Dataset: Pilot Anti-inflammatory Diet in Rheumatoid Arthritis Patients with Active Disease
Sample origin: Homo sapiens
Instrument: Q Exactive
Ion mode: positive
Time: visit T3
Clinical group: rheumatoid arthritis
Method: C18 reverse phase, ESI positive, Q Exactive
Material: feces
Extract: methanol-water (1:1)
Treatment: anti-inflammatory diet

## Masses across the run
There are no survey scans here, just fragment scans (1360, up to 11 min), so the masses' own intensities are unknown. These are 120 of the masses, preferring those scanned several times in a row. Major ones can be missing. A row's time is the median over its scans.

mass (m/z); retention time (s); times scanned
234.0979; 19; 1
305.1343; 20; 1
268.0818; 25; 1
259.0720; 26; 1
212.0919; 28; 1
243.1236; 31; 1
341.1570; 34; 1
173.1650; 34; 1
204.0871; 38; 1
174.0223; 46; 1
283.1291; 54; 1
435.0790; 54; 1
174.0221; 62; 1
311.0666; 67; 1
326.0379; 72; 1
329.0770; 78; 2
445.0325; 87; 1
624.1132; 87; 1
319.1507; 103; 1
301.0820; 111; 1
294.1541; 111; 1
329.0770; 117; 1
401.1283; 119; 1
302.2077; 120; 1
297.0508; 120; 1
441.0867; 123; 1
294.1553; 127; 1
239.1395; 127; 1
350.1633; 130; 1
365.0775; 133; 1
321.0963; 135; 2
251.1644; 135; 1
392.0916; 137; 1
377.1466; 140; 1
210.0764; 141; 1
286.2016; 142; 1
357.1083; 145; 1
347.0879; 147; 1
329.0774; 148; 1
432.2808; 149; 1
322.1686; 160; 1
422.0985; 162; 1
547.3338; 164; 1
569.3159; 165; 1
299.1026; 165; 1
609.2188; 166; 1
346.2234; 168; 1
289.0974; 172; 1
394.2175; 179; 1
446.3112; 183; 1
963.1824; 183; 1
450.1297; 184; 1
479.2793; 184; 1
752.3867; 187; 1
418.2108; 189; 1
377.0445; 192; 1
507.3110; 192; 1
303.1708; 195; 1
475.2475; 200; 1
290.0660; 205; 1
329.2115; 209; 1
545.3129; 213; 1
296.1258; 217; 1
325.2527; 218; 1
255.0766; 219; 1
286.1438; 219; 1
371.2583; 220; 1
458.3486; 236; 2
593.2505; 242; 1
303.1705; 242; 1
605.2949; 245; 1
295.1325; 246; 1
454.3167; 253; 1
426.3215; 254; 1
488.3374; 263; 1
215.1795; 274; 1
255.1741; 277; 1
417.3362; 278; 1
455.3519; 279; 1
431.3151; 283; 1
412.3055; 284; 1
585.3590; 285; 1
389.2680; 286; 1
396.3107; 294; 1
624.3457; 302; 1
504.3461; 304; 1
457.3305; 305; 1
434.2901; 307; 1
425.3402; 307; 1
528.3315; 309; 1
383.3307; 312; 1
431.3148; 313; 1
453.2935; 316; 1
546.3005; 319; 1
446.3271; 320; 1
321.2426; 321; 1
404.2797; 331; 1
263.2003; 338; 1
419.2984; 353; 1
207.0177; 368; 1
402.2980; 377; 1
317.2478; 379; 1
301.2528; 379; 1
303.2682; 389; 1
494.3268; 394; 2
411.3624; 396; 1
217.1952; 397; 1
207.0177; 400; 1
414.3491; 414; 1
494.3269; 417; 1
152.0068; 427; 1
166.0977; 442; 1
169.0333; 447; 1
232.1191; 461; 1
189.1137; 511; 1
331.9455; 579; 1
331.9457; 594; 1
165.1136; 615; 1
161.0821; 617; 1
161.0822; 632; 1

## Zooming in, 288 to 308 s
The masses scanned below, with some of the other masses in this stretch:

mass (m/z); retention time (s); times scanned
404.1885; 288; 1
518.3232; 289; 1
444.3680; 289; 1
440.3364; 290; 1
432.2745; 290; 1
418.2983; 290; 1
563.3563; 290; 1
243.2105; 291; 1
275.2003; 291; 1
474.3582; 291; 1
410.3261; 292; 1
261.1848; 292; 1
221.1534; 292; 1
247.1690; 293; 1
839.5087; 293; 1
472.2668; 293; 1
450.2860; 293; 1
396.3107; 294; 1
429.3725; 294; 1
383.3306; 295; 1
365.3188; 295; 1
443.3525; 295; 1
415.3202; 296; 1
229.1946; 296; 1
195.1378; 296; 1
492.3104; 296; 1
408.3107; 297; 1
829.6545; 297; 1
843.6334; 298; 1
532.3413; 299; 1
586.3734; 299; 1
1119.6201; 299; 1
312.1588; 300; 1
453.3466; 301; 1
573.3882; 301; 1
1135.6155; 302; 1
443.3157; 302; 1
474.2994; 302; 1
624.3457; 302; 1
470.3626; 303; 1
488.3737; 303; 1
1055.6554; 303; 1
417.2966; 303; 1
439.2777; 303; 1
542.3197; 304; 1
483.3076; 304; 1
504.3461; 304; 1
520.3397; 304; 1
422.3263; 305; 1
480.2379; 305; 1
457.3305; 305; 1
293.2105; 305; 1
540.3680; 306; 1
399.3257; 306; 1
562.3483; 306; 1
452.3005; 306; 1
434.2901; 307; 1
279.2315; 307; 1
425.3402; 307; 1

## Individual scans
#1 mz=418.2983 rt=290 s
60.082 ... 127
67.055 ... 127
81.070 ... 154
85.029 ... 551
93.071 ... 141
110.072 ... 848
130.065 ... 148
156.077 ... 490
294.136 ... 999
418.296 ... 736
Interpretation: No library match. Formula: undetermined. Low-mass fragments fit 156.077 C6H10N3O2+, 130.065 C9H8N+, 110.072 C5H8N3+, 93.071 C7H9+, 85.029 C4H5O2+, 81.070 C6H9+, 67.055 C5H7+, 60.082 C3H10N+. Commonly read as 110.072 (histidine immonium), 85.029 (the acylcarnitine marker), though other structures fit.

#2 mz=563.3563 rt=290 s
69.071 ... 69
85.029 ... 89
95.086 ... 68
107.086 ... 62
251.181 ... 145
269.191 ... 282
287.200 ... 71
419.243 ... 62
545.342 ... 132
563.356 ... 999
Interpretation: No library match. Tentative formulas, best first: C27H51N2O10+ 0.10. Low-mass fragments fit 107.086 C8H11+, 95.086 C7H11+, 85.029 C4H5O2+, 69.071 C5H9+.

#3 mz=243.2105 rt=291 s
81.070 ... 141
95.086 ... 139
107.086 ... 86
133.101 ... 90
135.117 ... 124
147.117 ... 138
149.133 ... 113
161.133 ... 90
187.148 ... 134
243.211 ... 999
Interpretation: Composition C18H27+; not identified further.
Peak formulas, by exact mass:
  243.211 C18H27+ (precursor)
  187.148 C14H19+ (C4H8 lost)
  161.133 C12H17+ (C6H10 lost)
  149.133 C11H17+ (C7H10 lost)
  147.117 C11H15+ (C7H12 lost)
  135.117 C10H15+ (C8H12 lost)
  133.101 C10H13+ (C8H14 lost)
  107.086 C8H11+ (C10H16 lost)
  95.086 C7H11+ (C11H16 lost)
  81.070 C6H9+ (C12H18 lost)

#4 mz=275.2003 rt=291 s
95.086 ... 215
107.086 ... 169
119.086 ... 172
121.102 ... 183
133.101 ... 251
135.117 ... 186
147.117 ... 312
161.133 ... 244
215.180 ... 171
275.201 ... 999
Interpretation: Composition C18H27O2+; not identified further. Class: Fatty Acyls.
Peak formulas, by exact mass:
  275.201 C18H27O2+ (precursor)
  215.180 C16H23+ (C2H4O2 lost)
  161.133 C12H17+ (C6H10O2 lost)
  147.117 C11H15+ (C7H12O2 lost)
  135.117 C10H15+ (C8H12O2 lost)
  133.101 C10H13+ (C8H14O2 lost)
  121.102 C9H13+ (C9H14O2 lost)
  119.086 C9H11+ (C9H16O2 lost)
  107.086 C8H11+ (C10H16O2 lost)
  95.086 C7H11+ (C11H16O2 lost)

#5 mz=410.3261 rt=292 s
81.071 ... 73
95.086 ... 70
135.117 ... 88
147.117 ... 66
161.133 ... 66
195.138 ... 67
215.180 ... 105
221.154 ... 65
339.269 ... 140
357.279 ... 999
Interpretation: ChenoDeoxyCholic acid, CC(CCC(=O)O)C1CCC2C3C(O)CC4CC(O)CCC4(C)C3CCC12C or a close isomer (C24H40O4, [M+NH4]+).
Peak formulas, by exact mass:
  357.279 C24H37O2+ (2 H2O + NH3 lost)
  339.269 C24H35O+
  221.154 C14H21O2+ (C10H23NO2 lost)
  215.180 C16H23+
  195.138 C12H19O2+
  161.133 C12H17+
  147.117 C11H15+
  135.117 C10H15+
  95.086 C7H11+
  81.071 C6H9+

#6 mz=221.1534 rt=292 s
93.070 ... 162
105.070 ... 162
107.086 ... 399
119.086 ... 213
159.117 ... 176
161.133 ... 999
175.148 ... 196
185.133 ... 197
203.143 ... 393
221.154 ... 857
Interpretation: Likely formula C14H20O2 ([M+H]+, ion C14H21O2+).
Peak formulas, by exact mass:
  221.154 C14H21O2+ (precursor)
  203.143 C14H19O+ (H2O lost)
  185.133 C14H17+ (2 H2O lost)
  175.148 C13H19+ (CH2O2 lost)
  161.133 C12H17+ (C2H4O2 lost)
  159.117 C12H15+ (C2H6O2 lost)
  119.086 C9H11+ (C5H10O2 lost)
  107.086 C8H11+ (C6H10O2 lost)
  105.070 C8H9+ (C6H12O2 lost)
  93.070 C7H9+ (C7H12O2 lost)

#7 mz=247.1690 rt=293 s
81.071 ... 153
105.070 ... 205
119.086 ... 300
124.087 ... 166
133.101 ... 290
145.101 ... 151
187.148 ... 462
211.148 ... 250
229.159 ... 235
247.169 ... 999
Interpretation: Composition C16H23O2+; not identified further.
Peak formulas, by exact mass:
  247.169 C16H23O2+ (precursor)
  229.159 C16H21O+ (H2O lost)
  211.148 C16H19+ (2 H2O lost)
  187.148 C14H19+ (C2H4O2 lost)
  145.101 C11H13+ (C5H10O2 lost)
  133.101 C10H13+ (C6H10O2 lost)
  119.086 C9H11+ (C7H12O2 lost)
  105.070 C8H9+ (C8H14O2 lost)
  81.071 C6H9+ (C10H14O2 lost)

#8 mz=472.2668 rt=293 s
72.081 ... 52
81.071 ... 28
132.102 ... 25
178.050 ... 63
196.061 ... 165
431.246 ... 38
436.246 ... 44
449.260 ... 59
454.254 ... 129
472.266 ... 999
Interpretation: Ion formula probably C25H39NNaO6+.
Peak formulas, by exact mass:
  472.266 C25H39NNaO6+ (precursor)
  196.061 C9H10NO4+
  178.050 C9H8NO3+
  132.102 C6H14NO2+
  81.071 C6H9+
  72.081 C4H10N+

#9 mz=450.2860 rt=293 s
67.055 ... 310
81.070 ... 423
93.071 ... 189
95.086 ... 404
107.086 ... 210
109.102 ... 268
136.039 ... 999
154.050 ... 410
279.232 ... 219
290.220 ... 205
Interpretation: Likely formula C25H39NO6 ([M+H]+, ion C25H40NO6+).
Peak formulas, by exact mass:
  279.232 C18H31O2+ (C7H9NO4 lost)
  154.050 C7H8NO3+
  136.039 C7H6NO2+
  109.102 C8H13+
  107.086 C8H11+
  95.086 C7H11+
  93.071 C7H9+
  81.070 C6H9+
  67.055 C5H7+

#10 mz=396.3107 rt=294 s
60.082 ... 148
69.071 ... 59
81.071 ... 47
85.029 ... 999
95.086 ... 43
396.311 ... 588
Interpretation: Level 3: CAR 16:2 | C23H41NO4 | [M+H]+.
Peak formulas, by exact mass:
  396.311 C23H42NO4+ (precursor)
  95.086 C7H11+
  85.029 C4H5O2+
  81.071 C6H9+
  69.071 C5H9+
  60.082 C3H10N+

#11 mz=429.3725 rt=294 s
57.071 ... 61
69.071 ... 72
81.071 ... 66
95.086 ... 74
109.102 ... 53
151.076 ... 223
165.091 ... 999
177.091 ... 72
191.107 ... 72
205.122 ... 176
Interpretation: Ion formula probably C29H49O2+.
Peak formulas, by exact mass:
  205.122 C13H17O2+
  191.107 C12H15O2+
  177.091 C11H13O2+
  165.091 C10H13O2+
  151.076 C9H11O2+
  109.102 C8H13+
  95.086 C7H11+
  81.071 C6H9+
  69.071 C5H9+
  57.071 C4H9+

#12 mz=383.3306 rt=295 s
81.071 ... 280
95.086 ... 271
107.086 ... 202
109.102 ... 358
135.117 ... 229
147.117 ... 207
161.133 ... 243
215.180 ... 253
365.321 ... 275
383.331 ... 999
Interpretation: Composition C27H43O+; not identified further.
Peak formulas, by exact mass:
  383.331 C27H43O+ (precursor)
  365.321 C27H41+ (H2O lost)
  215.180 C16H23+ (C11H20O lost)
  161.133 C12H17+
  147.117 C11H15+
  135.117 C10H15+
  109.102 C8H13+
  107.086 C8H11+
  95.086 C7H11+
  81.071 C6H9+

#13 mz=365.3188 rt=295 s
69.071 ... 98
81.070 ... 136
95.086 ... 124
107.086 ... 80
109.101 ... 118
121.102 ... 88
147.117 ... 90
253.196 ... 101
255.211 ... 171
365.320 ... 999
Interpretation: Composition C27H41+; not identified further.
Peak formulas, by exact mass:
  365.320 C27H41+ (precursor)
  255.211 C19H27+ (C8H14 lost)
  253.196 C19H25+ (C8H16 lost)
  147.117 C11H15+
  121.102 C9H13+
  109.101 C8H13+
  107.086 C8H11+
  95.086 C7H11+
  81.070 C6H9+
  69.071 C5H9+

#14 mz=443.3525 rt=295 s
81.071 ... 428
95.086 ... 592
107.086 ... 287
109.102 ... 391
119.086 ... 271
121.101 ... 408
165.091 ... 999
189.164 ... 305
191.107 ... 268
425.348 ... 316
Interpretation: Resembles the [M+H]+ spectrum of 11-oxo-alpha-amyrin (CC1CCC2(C)CCC3(C)C(=CC(=O)C4C5(C)CCC(O)C(C)(C)C5CCC43C)C2C1C, m/z 441.3727); the precursor differs by +O -CH2. So [M+H]+ of C29H46O3. The formula is firmer than the structure.
Peak formulas, by exact mass:
  189.164 C14H21+
  165.091 C10H13O2+
  121.101 C9H13+
  119.086 C9H11+
  109.102 C8H13+
  107.086 C8H11+
  95.086 C7H11+
  81.071 C6H9+

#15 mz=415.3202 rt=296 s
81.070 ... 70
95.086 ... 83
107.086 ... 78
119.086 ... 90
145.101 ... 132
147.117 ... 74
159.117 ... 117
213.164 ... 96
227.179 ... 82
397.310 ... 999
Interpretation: Composition C27H43O3+; not identified further.
Peak formulas, by exact mass:
  397.310 C27H41O2+ (H2O lost)
  227.179 C17H23+ (C10H20O3 lost)
  213.164 C16H21+
  159.117 C12H15+
  147.117 C11H15+
  145.101 C11H13+
  119.086 C9H11+
  107.086 C8H11+
  95.086 C7H11+
  81.070 C6H9+

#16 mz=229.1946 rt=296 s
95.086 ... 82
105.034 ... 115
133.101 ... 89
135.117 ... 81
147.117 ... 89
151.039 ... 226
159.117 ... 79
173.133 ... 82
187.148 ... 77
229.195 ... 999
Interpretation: Composition C17H25+; not identified further. This scan alone may not settle the call.
Peak formulas, by exact mass:
  229.195 C17H25+ (precursor)
  187.148 C14H19+ (C3H6 lost)
  173.133 C13H17+ (C4H8 lost)
  159.117 C12H15+ (C5H10 lost)
  147.117 C11H15+ (C6H10 lost)
  135.117 C10H15+ (C7H10 lost)
  133.101 C10H13+ (C7H12 lost)
  95.086 C7H11+ (C10H14 lost)

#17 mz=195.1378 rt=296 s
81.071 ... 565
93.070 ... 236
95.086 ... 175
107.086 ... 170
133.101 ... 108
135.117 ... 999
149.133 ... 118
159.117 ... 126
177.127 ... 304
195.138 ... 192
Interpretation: Composition C12H19O2+; not identified further.
Peak formulas, by exact mass:
  195.138 C12H19O2+ (precursor)
  177.127 C12H17O+ (H2O lost)
  159.117 C12H15+ (2 H2O lost)
  149.133 C11H17+ (CH2O2 lost)
  135.117 C10H15+ (C2H4O2 lost)
  133.101 C10H13+ (C2H6O2 lost)
  107.086 C8H11+ (C4H8O2 lost)
  95.086 C7H11+ (C5H8O2 lost)
  93.070 C7H9+ (C5H10O2 lost)
  81.071 C6H9+ (C6H10O2 lost)

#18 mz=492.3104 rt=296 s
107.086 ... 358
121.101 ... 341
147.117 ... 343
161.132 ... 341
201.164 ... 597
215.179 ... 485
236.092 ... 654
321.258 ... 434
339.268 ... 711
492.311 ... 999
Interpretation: Likely formula C31H45NO6 ([M+H-2H2O]+, ion C31H42NO4+). Class: Steroids and steroid derivatives.
Peak formulas, by exact mass:
  492.311 C31H42NO4+ (precursor)
  339.268 C24H35O+ (C7H7NO3 lost)
  321.258 C24H33+ (C7H9NO4 lost)
  236.092 C12H14NO4+
  215.179 C16H23+
  201.164 C15H21+
  161.132 C12H17+
  147.117 C11H15+
  121.101 C9H13+
  107.086 C8H11+
Ranked candidates for C31H45NO6 [M+H-2H2O]+:
  CC(CCC(=O)Nc1ccc(O)c(C(=O)O)c1)C1CCC2C3CCC4CC(O)CCC4(C)C3CC(O)C12C (in silico) (12%)
  CC(CCC(=O)Nc1ccc(O)c(C(=O)O)c1)C1CCC2C3C(O)CC4CC(O)CCC4(C)C3CCC12C (5%)
  something else (83%)

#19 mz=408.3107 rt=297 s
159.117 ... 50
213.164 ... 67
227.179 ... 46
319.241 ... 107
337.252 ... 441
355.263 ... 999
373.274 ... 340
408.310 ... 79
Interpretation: Composition C24H42NO4+; not identified further.
Peak formulas, by exact mass:
  408.310 C24H42NO4+ (precursor)
  373.274 C24H37O3+ (H2O + NH3 lost)
  355.263 C24H35O2+ (2 H2O + NH3 lost)
  337.252 C24H33O+
  319.241 C24H31+
  213.164 C16H21+
  159.117 C12H15+

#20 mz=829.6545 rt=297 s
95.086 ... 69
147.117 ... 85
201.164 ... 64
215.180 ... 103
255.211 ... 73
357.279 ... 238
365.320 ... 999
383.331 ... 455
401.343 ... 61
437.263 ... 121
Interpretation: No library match. Formula: undetermined. Low-mass fragments fit 147.117 C11H15+, 95.086 C7H11+.

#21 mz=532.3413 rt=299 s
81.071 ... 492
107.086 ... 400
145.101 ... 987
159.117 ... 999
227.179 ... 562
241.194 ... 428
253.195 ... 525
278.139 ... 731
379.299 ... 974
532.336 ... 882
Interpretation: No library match. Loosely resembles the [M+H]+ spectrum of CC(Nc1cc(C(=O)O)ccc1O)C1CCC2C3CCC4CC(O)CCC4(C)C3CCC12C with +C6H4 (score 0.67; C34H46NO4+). Tentative formulas, best first: C34H46NO4+ 0.52. Assuming C34H46NO4+: fragment formulas: 379.299 C27H39O+, 278.139 C15H20NO4+, 253.195 C19H25+, 227.179 C17H23+, 159.117 C12H15+, 145.101 C11H13+, 107.086 C8H11+, 81.071 C6H9+.

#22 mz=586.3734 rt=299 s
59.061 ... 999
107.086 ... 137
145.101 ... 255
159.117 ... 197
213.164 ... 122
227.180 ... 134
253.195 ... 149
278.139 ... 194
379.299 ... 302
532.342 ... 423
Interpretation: Likely formula C34H51NO7 ([M+H]+, ion C34H52NO7+).
Peak formulas, by exact mass:
  532.342 C34H46NO4+ (3 H2O lost)
  278.139 C15H20NO4+
  253.195 C19H25+
  227.180 C17H23+
  213.164 C16H21+
  159.117 C12H15+
  145.101 C11H13+
  107.086 C8H11+

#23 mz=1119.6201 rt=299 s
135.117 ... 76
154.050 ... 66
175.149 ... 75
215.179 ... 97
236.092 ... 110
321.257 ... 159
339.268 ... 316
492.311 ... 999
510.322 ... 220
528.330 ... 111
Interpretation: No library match. Formula: undetermined. Low-mass fragments fit 135.117 C10H15+.

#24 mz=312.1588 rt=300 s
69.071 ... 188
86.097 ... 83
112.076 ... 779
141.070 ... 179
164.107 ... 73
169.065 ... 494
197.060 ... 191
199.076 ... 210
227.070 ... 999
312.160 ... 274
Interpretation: [M+H]+ of C19H21NO3, probably Piperettine, O=C(C=CC=CC=Cc1ccc2c(c1)OCO2)N1CCCCC1. Class: Benzodioxoles.
Peak formulas, by exact mass:
  312.160 C19H22NO3+ (precursor)
  227.070 C14H11O3+ (C5H11N lost)
  199.076 C13H11O2+ (C6H11NO lost)
  197.060 C13H9O2+ (C6H13NO lost)
  169.065 C12H9O+ (C7H13NO2 lost)
  164.107 C10H14NO+ (C9H8O2 lost)
  141.070 C11H9+ (C8H13NO3 lost)
  112.076 C6H10NO+
  86.097 C5H12N+
  69.071 C5H9+
Ranked candidates for C19H21NO3 [M+H]+:
  Piperettine, O=C(C=CC=CC=Cc1ccc2c(c1)OCO2)N1CCCCC1 (72%)
  something else (28%)

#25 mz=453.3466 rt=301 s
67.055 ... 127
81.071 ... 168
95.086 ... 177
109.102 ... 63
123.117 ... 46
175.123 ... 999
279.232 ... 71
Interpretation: Ion formula probably C29H45N2O2+.
Peak formulas, by exact mass:
  279.232 C18H31O2+ (C11H14N2 lost)
  175.123 C11H15N2+
  123.117 C9H15+
  109.102 C8H13+
  95.086 C7H11+
  81.071 C6H9+
  67.055 C5H7+

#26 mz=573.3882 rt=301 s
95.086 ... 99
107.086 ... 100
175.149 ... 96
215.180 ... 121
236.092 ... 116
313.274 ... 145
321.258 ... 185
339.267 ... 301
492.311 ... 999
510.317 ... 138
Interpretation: Likely formula C33H49NO6 ([M+NH4]+, ion C33H53N2O6+).
Peak formulas, by exact mass:
  492.311 C31H42NO4+
  321.258 C24H33+
  313.274 C19H37O3+
  236.092 C12H14NO4+
  215.180 C16H23+
  175.149 C13H19+
  107.086 C8H11+
  95.086 C7H11+

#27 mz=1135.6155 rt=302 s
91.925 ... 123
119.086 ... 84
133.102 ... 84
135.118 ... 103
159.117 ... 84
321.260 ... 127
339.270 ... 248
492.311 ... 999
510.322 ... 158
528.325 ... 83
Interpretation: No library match. Formula: undetermined. Low-mass fragments fit 159.117 C12H15+, 135.118 C10H15+, 133.102 C10H13+, 119.086 C9H11+.

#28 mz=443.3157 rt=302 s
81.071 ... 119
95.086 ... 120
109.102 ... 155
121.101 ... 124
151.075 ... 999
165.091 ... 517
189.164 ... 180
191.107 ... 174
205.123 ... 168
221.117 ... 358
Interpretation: Composition C28H43O4+; not identified further.
Peak formulas, by exact mass:
  221.117 C13H17O3+
  205.123 C13H17O2+
  191.107 C12H15O2+
  189.164 C14H21+
  165.091 C10H13O2+
  151.075 C9H11O2+
  121.101 C9H13+
  109.102 C8H13+
  95.086 C7H11+
  81.071 C6H9+

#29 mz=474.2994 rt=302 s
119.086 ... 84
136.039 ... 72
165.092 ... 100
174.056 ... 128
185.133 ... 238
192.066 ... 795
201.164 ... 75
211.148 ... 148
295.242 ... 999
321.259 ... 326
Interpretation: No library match. Formula: undetermined. Low-mass fragments fit 165.092 C10H13O2+, 119.086 C9H11+.

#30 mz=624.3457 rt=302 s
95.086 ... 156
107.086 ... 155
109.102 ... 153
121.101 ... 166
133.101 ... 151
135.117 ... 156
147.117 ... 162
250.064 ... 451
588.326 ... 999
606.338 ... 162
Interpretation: C33H44F2N7O3+ fits the precursor's mass; [M+H]+ of C33H43F2N7O3. Structure not assigned.
Peak formulas, by exact mass:
  606.338 C33H42F2N7O2+ (H2O lost)
  588.326 C33H40F2N7O+ (2 H2O lost)
  250.064 C9H6F2N7+
  147.117 C11H15+
  133.101 C10H13+
  121.101 C9H13+
  109.102 C8H13+
  107.086 C8H11+
  95.086 C7H11+

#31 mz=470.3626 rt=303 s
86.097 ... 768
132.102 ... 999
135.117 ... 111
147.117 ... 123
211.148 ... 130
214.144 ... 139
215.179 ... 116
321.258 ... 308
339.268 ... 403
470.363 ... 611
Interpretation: Composition C30H48NO3+; not identified further.
Peak formulas, by exact mass:
  470.363 C30H48NO3+ (precursor)
  339.268 C24H35O+ (C6H13NO2 lost)
  321.258 C24H33+ (C6H15NO3 lost)
  215.179 C16H23+
  214.144 C11H20NO3+
  211.148 C16H19+
  147.117 C11H15+
  135.117 C10H15+
  132.102 C6H14NO2+
  86.097 C5H12N+

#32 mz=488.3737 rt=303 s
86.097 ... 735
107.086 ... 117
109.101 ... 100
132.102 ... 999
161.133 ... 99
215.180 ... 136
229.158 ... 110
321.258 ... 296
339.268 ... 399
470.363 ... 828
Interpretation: Tentatively leucinodeoxycholic acid, CC(C)CC(NC(=O)CCC(C)C1CCC2C3CCC4CC(O)CCC4(C)C3CC(O)C12C)C(=O)O or a related isomer (C30H51NO5, [M+H-H2O]+).
Peak formulas, by exact mass:
  470.363 C30H48NO3+ (H2O lost)
  339.268 C24H35O+ (C6H15NO3 lost)
  229.158 C16H21O+
  215.180 C16H23+
  161.133 C12H17+
  132.102 C6H14NO2+
  109.101 C8H13+
  107.086 C8H11+
  86.097 C5H12N+

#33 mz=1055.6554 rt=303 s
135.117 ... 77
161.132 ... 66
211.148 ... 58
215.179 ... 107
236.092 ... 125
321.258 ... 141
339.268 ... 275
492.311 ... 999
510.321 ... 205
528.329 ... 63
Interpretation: Ion formula probably C62H91N2O12+.
Peak formulas, by exact mass:
  510.321 C31H44NO5+
  492.311 C31H42NO4+
  339.268 C24H35O+
  321.258 C24H33+
  236.092 C12H14NO4+
  215.179 C16H23+
  211.148 C16H19+
  161.132 C12H17+
  135.117 C10H15+
Ranked candidates for C31H45NO6 [2M+H]+:
  CC(CCC(=O)Nc1ccc(O)c(C(=O)O)c1)C1CCC2C3CCC4CC(O)CCC4(C)C3CC(O)C12C (in silico) (12%)
  CC(CCC(=O)Nc1ccc(O)c(C(=O)O)c1)C1CCC2C3C(O)CC4CC(O)CCC4(C)C3CCC12C (6%)
  CC(CCC(=O)c1ccc(O)c(C(=O)O)c1N)C1CCC2C3C(O)CC4CC(O)CCC4(C)C3CCC12C (4%)
  something else (78%)

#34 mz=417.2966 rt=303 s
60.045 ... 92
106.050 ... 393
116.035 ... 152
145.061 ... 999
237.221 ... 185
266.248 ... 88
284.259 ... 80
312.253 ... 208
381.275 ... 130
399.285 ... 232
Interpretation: Likely formula C21H40N2O6 ([M+H]+, ion C21H41N2O6+).
Peak formulas, by exact mass:
  399.285 C21H39N2O5+ (H2O lost)
  381.275 C21H37N2O4+ (2 H2O lost)
  312.253 C18H34NO3+ (C3H7NO3 lost)
  284.259 C17H34NO2+ (C4H7NO4 lost)
  266.248 C17H32NO+ (C4H9NO5 lost)
  237.221 C16H29O+ (C5H12N2O5 lost)
  145.061 C5H9N2O3+
  116.035 C4H6NO3+
  106.050 C3H8NO3+
  60.045 C2H6NO+
Ranked candidates for C21H40N2O6 [M+H]+:
  CCCCCCCCCCCCCC(O)CC(=O)NCC(=O)NC(CO)C(=O)O (in silico) (15%)
  CC(C)CCCCCCCCCCC(O)CC(=O)NCC(=O)NC(CO)C(=O)O (in silico) (6%)
  something else (79%)

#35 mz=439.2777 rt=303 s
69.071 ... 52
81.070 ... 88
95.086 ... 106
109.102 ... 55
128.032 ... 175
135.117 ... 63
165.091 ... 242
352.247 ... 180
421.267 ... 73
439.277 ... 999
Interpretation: Appears at about the same time as scan 34, and the two masses fit one molecule, C21H40N2O6, as [M+H]+ there and [M+Na]+ here. The ion is then C21H40N2NaO6+.
Peak formulas, by exact mass:
  439.277 C21H40N2NaO6+ (precursor)
  421.267 C21H38N2NaO5+ (H2O lost)
  352.247 C18H35NNaO4+ (C3H5NO2 lost)
  165.091 C10H13O2+
  135.117 C10H15+
  128.032 C3H7NNaO3+
  109.102 C8H13+
  95.086 C7H11+
  81.070 C6H9+
  69.071 C5H9+

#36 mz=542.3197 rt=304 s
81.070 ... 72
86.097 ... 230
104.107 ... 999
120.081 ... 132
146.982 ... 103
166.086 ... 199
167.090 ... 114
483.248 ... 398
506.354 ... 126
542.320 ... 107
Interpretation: Likely formula C26H50NO7P ([M+Na]+, ion C26H50NNaO7P+). Class: Glycerophospholipids.
Peak formulas, by exact mass:
  542.320 C26H50NNaO7P+ (precursor)
  483.248 C23H41NaO7P+ (C3H9N lost)
  166.086 C9H12NO2+
  146.982 C2H5NaO4P+
  120.081 C8H10N+
  104.107 C5H14NO+
  86.097 C5H12N+
  81.070 C6H9+

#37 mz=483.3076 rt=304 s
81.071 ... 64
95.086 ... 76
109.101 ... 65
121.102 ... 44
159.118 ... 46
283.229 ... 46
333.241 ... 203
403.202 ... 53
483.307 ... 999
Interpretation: Ion formula probably C28H44NaO5+. Another ion of the same compound would help confirm this.
Peak formulas, by exact mass:
  483.307 C28H44NaO5+ (precursor)
  333.241 C19H34NaO3+ (C9H10O2 lost)
  159.118 C12H15+
  121.102 C9H13+
  109.101 C8H13+
  95.086 C7H11+
  81.071 C6H9+

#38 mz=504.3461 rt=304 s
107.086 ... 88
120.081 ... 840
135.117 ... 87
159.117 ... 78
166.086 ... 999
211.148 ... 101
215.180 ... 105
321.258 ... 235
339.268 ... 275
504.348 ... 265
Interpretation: Composition C33H46NO3+; not identified further.
Peak formulas, by exact mass:
  504.348 C33H46NO3+ (precursor)
  339.268 C24H35O+ (C9H11NO2 lost)
  321.258 C24H33+ (C9H13NO3 lost)
  215.180 C16H23+
  211.148 C16H19+
  166.086 C9H12NO2+
  159.117 C12H15+
  135.117 C10H15+
  120.081 C8H10N+
  107.086 C8H11+

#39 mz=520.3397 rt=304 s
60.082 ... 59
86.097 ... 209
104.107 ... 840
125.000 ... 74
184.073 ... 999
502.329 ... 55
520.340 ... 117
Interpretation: Comes out with scan 36, and the two masses fit one molecule, C26H50NO7P, as [M+Na]+ there and [M+H]+ here. Lipid: LPC 18:2 (C26H50NO7P, [M+H]+). Double-bond position and branching are not determined.
Peak formulas, by exact mass:
  520.340 C26H51NO7P+ (precursor)
  502.329 C26H49NO6P+ (H2O lost)
  184.073 C5H15NO4P+
  125.000 C2H6O4P+
  104.107 C5H14NO+
  86.097 C5H12N+
  60.082 C3H10N+

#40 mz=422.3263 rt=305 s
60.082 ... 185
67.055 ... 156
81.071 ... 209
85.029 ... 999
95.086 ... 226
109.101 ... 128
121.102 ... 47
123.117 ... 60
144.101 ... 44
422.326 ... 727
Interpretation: Composition C25H44NO4+; not identified further.
Peak formulas, by exact mass:
  422.326 C25H44NO4+ (precursor)
  144.101 C7H14NO2+
  123.117 C9H15+
  121.102 C9H13+
  109.101 C8H13+
  95.086 C7H11+
  85.029 C4H5O2+
  81.071 C6H9+
  67.055 C5H7+
  60.082 C3H10N+

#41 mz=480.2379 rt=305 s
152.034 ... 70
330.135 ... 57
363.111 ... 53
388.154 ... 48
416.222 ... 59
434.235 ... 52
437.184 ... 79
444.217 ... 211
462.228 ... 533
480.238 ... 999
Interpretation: Composition C28H34NO6+; not identified further.
Peak formulas, by exact mass:
  480.238 C28H34NO6+ (precursor)
  462.228 C28H32NO5+ (H2O lost)
  444.217 C28H30NO4+ (2 H2O lost)
  437.184 C25H27NO6+•
  434.235 C27H32NO4+ (CH2O2 lost)
  416.222 C27H30NO3+ (CH2O2 + H2O lost)
  330.135 C18H20NO5+ (C10H14O lost)
  152.034 C7H6NO3+

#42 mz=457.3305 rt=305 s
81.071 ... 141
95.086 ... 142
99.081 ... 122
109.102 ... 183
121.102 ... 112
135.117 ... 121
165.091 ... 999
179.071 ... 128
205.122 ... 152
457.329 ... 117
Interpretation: Ion formula probably C29H45O4+.
Peak formulas, by exact mass:
  457.329 C29H45O4+ (precursor)
  205.122 C13H17O2+
  179.071 C10H11O3+
  165.091 C10H13O2+
  135.117 C10H15+
  121.102 C9H13+
  109.102 C8H13+
  99.081 C6H11O+
  95.086 C7H11+
  81.071 C6H9+

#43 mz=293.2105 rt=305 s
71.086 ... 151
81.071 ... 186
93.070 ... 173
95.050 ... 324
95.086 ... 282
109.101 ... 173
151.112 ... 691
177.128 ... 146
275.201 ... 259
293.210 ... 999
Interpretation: Composition C18H29O3+; not identified further.
Peak formulas, by exact mass:
  293.210 C18H29O3+ (precursor)
  275.201 C18H27O2+ (H2O lost)
  177.128 C12H17O+ (C6H12O2 lost)
  151.112 C10H15O+ (C8H14O2 lost)
  109.101 C8H13+ (C10H16O3 lost)
  95.086 C7H11+ (C11H18O3 lost)
  95.050 C6H7O+ (C12H22O2 lost)
  93.070 C7H9+
  81.071 C6H9+
  71.086 C5H11+

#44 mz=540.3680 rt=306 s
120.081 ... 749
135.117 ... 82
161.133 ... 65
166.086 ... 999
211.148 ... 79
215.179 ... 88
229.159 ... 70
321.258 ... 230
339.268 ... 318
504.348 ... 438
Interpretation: Phe-DCA, C33H49NO5, [M+H]+, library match (level 2). SMILES C1(C(C)CCC(=O)NC(Cc2ccccc2)C(=O)O)CCC2C3CCC4CC(O)CCC4(C)C3CC(O)C12C Alternative with the same formula: Phenylalanine conjugated chenodeoxycholic acid (CC(CCC(=O)NC(Cc1ccccc1)C(=O)O)C1CCC2C3C(O)CC4CC(O)CCC4(C)C3CCC12C).
Peak formulas, by exact mass:
  504.348 C33H46NO3+ (2 H2O lost)
  339.268 C24H35O+
  321.258 C24H33+
  229.159 C16H21O+
  215.179 C16H23+
  211.148 C16H19+
  166.086 C9H12NO2+
  161.133 C12H17+
  135.117 C10H15+
  120.081 C8H10N+

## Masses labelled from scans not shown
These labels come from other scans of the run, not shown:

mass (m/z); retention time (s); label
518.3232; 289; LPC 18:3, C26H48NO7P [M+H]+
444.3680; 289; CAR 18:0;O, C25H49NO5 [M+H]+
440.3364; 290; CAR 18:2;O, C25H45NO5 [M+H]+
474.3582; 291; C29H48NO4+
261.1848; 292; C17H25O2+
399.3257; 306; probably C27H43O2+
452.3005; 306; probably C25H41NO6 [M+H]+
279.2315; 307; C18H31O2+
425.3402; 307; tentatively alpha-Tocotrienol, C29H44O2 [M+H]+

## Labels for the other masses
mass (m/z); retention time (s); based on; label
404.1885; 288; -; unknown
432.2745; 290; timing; probably [M+H-H2O]+ of the molecule that gives 450.2860 (C25H39NO6)
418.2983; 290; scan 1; unknown
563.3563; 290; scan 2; unknown
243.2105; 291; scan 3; C18H27+
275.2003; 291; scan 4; C18H27O2+
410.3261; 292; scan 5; ChenoDeoxyCholic acid or an isomer, C24H40O4 [M+NH4]+
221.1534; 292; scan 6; probably C14H20O2 [M+H]+
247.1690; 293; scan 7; C16H23O2+
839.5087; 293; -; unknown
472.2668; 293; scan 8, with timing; probably [M+Na]+ of the molecule that gives 450.2860 (C25H39NO6)
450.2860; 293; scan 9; probably C25H39NO6 [M+H]+
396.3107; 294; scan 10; CAR 16:2, C23H41NO4 [M+H]+
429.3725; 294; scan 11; tentatively C29H49O2+
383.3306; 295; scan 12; C27H43O+
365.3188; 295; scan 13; C27H41+
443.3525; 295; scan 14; probably C29H46O3 [M+H]+
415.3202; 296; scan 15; C27H43O3+
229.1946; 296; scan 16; probably C17H25+
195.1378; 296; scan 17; C12H19O2+
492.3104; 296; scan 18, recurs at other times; probably C31H45NO6 [M+H-2H2O]+ (perhaps background, or a peak's tail)
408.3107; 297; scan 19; C24H42NO4+
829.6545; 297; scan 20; unknown
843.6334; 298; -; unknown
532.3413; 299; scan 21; unknown
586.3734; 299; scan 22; probably C34H51NO7 [M+H]+
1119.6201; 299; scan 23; unknown
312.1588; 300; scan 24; likely Piperettine, C19H21NO3 [M+H]+
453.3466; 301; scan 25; tentatively C29H45N2O2+
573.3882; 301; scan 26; probably C33H49NO6 [M+NH4]+
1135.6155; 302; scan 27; unknown
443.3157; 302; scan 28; C28H43O4+
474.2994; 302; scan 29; unknown
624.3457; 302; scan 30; probably C33H43F2N7O3 [M+H]+
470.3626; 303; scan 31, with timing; probably [M+H-2H2O]+ of the molecule that gives 488.3737 (tentatively leucinodeoxycholic acid or an isomer)
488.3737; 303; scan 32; tentatively leucinodeoxycholic acid or an isomer, C30H51NO5 [M+H-H2O]+
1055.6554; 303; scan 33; tentatively C62H91N2O12+
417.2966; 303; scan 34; probably C21H40N2O6 [M+H]+
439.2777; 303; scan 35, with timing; probably [M+Na]+ of the molecule that gives 417.2966 (C21H40N2O6)
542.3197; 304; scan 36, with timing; probably [M+Na]+ of the molecule that gives 520.3397 (LPC 18:2)
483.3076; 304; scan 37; tentatively C28H44NaO5+
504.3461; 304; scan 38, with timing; probably [M+H-2H2O]+ of the molecule that gives 540.3680 (putatively Phe-DCA or an isomer)
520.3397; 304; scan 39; LPC 18:2, C26H50NO7P [M+H]+
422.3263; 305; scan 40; C25H44NO4+
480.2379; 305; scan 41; C28H34NO6+
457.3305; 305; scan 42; tentatively C29H45O4+
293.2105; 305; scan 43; C18H29O3+
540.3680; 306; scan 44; putatively Phe-DCA or an isomer, C33H49NO5 [M+H]+
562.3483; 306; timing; probably [M+Na]+ of the molecule that gives 540.3680 (putatively Phe-DCA or an isomer)
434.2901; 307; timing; probably [M+H-H2O]+ of the molecule that gives 452.3005 (C25H41NO6)

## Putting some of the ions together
- At 293 s, 3 masses probably come from one molecule, C25H39NO6: 450.2860 [M+H]+, 472.2668 [M+Na]+ and 432.2745 [M+H-H2O]+.
- At 303 s, 2 masses probably come from one molecule, tentatively leucinodeoxycholic acid or an isomer (C30H51NO5): 488.3737 [M+H-H2O]+ and 470.3626 [M+H-2H2O]+.
- At 303 s, 2 masses probably come from one molecule, C21H40N2O6: 417.2966 [M+H]+ and 439.2777 [M+Na]+.
- At 304 s, 2 masses probably come from one molecule, LPC 18:2 (C26H50NO7P): 520.3397 [M+H]+ and 542.3197 [M+Na]+.
- At 306 s, 3 masses probably come from one molecule, putatively Phe-DCA or an isomer (C33H49NO5): 540.3680 [M+H]+, 562.3483 [M+Na]+ and 504.3461 [M+H-2H2O]+.
- At 306 s, 2 masses probably come from one molecule, C25H41NO6: 452.3005 [M+H]+ and 434.2901 [M+H-H2O]+.